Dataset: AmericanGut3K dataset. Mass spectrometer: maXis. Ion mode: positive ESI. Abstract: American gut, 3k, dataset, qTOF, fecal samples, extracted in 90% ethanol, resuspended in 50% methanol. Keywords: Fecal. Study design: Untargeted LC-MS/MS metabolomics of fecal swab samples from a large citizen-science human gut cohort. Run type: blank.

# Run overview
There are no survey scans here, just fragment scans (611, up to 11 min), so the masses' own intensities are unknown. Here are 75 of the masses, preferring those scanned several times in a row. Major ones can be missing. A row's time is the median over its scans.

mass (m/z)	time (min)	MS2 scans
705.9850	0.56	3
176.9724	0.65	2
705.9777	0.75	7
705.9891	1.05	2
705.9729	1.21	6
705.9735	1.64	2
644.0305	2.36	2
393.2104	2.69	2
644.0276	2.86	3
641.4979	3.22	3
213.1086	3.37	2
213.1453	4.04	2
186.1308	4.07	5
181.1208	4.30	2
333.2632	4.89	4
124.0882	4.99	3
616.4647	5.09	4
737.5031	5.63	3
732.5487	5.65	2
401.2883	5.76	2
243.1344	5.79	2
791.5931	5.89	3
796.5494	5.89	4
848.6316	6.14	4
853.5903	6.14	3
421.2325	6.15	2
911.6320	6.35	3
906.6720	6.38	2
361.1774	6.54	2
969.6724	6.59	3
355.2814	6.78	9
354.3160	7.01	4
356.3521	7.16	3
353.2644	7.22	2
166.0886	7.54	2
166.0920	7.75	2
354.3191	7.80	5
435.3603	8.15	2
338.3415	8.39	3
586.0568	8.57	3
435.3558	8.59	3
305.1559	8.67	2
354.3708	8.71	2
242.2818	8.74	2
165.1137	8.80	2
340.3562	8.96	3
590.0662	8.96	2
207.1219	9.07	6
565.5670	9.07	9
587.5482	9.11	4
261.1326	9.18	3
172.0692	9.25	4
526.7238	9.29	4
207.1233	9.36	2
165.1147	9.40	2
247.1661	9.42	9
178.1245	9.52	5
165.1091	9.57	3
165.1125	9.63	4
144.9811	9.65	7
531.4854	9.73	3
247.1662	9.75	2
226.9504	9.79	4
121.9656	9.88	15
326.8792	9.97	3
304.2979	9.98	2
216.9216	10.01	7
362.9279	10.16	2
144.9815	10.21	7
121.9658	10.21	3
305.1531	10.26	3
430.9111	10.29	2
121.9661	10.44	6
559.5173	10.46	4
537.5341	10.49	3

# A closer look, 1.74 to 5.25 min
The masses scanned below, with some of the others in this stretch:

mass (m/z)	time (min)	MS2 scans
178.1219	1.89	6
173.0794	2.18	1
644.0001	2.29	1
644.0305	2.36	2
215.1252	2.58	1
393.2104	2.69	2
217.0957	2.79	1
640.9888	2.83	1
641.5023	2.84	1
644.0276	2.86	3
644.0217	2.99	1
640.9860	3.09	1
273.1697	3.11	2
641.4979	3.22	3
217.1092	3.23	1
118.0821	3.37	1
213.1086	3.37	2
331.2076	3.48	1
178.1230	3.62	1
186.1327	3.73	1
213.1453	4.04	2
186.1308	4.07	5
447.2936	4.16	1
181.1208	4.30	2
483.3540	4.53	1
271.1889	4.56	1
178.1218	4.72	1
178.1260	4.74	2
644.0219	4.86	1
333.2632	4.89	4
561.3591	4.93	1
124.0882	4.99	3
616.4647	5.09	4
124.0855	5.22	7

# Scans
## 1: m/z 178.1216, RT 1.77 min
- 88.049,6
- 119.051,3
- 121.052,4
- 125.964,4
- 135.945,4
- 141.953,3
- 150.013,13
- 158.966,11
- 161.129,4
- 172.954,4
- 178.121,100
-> Composition C11H16NO+; not identified further. This scan alone may not settle the call.

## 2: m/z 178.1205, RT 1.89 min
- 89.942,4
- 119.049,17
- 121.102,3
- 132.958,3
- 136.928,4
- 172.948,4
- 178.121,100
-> Tentative composition C9H17NNaO+. This scan alone may not settle the call.

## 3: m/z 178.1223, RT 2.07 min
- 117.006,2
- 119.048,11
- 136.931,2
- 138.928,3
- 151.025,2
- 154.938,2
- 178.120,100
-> Losses from the precursor: C3H9N to 119.048. Formula candidates: C11H16NO+, score 0.15. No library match.

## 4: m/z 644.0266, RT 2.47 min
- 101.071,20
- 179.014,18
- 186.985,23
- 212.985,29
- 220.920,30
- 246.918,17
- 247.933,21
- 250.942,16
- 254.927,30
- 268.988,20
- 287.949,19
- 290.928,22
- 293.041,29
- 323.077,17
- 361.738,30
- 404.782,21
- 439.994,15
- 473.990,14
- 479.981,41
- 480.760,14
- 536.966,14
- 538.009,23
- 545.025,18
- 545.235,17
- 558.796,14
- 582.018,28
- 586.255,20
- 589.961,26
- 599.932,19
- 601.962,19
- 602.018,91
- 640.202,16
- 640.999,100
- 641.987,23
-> Losses from the precursor: C2H2O to 602.018. Fragments with one fitting formula: 101.071 C4H9N2O+. No formula scored well. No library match.

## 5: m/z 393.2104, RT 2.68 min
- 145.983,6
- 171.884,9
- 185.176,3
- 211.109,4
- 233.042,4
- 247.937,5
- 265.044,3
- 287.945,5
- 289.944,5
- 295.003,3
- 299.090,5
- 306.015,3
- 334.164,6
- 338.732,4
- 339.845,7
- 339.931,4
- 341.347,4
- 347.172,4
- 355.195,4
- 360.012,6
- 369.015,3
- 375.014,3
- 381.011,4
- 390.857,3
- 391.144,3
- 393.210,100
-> Tentative composition C16H34NaO9+. This ion alone may not settle the call.

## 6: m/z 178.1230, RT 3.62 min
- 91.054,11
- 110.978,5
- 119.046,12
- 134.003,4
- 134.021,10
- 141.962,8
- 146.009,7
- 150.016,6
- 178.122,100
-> Composition C11H16NO+; not identified further.

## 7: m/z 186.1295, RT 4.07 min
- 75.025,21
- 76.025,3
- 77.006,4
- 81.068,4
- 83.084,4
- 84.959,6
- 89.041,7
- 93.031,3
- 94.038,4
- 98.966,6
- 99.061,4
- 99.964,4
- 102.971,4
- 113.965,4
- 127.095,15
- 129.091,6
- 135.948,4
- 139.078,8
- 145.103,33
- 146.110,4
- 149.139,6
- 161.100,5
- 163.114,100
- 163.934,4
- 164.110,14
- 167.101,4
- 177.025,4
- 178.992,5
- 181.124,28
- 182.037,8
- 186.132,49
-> No formula scored well. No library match.

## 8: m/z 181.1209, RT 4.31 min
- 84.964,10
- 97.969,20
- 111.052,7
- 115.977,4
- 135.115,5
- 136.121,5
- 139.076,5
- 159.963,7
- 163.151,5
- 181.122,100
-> Composition C11H17O2+; not identified further. This scan alone may not settle the call.

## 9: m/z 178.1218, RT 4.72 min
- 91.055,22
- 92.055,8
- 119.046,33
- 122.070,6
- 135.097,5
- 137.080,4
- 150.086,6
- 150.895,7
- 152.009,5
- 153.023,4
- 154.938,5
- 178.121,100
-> Composition C11H16NO+; not identified further. This scan alone may not settle the call.

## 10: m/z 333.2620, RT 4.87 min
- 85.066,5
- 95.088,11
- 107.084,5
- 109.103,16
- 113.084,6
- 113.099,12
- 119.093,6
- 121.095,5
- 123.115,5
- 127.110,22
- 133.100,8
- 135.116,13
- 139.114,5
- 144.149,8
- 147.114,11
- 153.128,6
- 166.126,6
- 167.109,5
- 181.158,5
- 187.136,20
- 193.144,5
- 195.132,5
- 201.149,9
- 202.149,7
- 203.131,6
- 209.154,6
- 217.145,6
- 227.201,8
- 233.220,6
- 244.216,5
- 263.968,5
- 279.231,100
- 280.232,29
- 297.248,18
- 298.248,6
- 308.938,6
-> Composition C18H37O5+; not identified further. This scan alone may not settle the call. Much of the strong signal is not assigned to this ion.

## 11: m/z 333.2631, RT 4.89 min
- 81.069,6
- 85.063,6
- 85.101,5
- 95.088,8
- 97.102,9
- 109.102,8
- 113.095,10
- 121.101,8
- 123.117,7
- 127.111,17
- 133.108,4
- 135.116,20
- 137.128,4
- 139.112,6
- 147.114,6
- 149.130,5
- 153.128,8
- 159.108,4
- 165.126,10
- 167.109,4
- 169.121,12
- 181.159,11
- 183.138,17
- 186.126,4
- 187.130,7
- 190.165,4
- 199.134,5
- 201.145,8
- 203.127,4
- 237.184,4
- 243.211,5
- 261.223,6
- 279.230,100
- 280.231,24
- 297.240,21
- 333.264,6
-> C18H37O5+; most likely C18H36O5 as [M+H]+. No structure assigned.
Fragment ions:
81.069: C6H9+
85.101: C6H13+
97.102: C7H13+
113.095: C7H13O+
121.101: C9H13+
123.117: C9H15+
127.111: C8H15O+
135.116: C10H15+
139.112: C9H15O+
165.126: C11H17O+
169.121: C10H17O2+
181.159: C12H21O+
183.138: C11H19O2+
203.127: C10H19O4+
237.184: C15H25O2+
243.211: C18H27+
279.230: C18H31O2+ (3 H2O lost)
297.240: C18H33O3+ (2 H2O lost)
333.264: C18H37O5+ (precursor)
Ranked candidates for C18H36O5 [M+H]+:
10,11,12-trihydroxyoctadecanoic acid, CCCCCCC(O)C(O)C(O)CCCCCCCCC(=O)O 0.09
9,11,12-trihydroxyoctadecanoic acid, CCCCCCC(O)C(O)CC(O)CCCCCCCC(=O)O 0.04
9,10,12-trihydroxyoctadecanoic acid, CCCCCCC(O)CC(O)C(O)CCCCCCCC(=O)O 0.04
Isophloionolic acid, O=C(O)CCCCCCCC(O)C(O)CCCCCCCCO 0.03
other 0.80

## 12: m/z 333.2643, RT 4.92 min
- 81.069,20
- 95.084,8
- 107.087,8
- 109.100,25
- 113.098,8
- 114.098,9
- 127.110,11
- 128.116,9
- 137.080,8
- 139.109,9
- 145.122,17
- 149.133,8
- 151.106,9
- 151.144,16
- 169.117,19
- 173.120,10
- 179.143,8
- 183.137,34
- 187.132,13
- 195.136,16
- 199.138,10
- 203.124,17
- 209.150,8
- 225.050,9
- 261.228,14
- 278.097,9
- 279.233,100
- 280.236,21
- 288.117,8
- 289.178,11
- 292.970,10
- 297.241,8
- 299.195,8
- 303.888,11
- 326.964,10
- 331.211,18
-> Tentative composition C18H37O5+.

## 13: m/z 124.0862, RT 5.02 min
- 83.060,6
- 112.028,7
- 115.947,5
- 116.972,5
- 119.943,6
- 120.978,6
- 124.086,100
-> Composition C6H10N3+; not identified further. This scan alone may not settle the call.

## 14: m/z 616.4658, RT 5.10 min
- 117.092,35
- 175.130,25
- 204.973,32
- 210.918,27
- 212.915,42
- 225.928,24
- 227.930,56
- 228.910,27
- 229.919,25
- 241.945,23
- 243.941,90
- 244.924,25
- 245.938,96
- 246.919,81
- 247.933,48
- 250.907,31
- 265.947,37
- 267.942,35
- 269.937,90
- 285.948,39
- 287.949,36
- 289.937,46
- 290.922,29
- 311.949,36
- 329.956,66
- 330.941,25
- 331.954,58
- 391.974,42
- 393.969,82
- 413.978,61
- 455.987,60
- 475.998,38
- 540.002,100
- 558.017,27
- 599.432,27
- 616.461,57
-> Tentative composition C30H66NO11+. This scan alone may not settle the call. Much of the strong signal is not assigned to this ion.

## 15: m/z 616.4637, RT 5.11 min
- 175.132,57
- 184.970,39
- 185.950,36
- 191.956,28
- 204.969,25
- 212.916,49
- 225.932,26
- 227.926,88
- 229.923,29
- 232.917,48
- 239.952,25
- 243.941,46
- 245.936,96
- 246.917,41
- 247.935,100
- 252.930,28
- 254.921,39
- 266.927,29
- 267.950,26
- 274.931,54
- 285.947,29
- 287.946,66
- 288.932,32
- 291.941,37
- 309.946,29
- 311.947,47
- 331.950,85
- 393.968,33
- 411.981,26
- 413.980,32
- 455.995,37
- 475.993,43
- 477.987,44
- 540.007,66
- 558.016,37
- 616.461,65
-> Tentative composition C30H66NO11+. This scan alone may not settle the call. Much of the strong signal is not assigned to this ion.

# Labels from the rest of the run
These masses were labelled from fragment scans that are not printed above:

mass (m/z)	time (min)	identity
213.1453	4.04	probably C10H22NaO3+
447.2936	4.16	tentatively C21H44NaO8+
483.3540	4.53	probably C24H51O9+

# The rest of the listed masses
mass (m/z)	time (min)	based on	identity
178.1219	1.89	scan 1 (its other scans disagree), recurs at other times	probably C11H16NO+ (perhaps background, or a peak's tail)
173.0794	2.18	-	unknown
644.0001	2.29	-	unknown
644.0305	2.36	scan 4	unknown
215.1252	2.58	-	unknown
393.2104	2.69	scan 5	tentatively C16H34NaO9+
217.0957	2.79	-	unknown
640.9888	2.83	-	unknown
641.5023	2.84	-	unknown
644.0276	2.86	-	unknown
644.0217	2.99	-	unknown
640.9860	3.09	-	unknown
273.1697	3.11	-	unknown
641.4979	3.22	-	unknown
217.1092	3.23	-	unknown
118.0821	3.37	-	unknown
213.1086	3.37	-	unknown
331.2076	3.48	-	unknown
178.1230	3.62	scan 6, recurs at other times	probably C11H16NO+ (perhaps background, or a peak's tail)
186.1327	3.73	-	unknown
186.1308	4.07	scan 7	unknown
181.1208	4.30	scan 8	probably C11H17O2+
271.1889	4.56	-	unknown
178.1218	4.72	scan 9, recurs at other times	probably C11H16NO+ (perhaps background, or a peak's tail)
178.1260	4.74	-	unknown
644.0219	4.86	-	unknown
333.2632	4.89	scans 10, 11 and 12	probably C18H36O5 [M+H]+
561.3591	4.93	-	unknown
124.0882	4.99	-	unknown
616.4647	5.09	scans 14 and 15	tentatively C30H66NO11+ (the spectrum may be mixed)
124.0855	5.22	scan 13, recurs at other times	probably C6H10N3+ (perhaps background, or a peak's tail)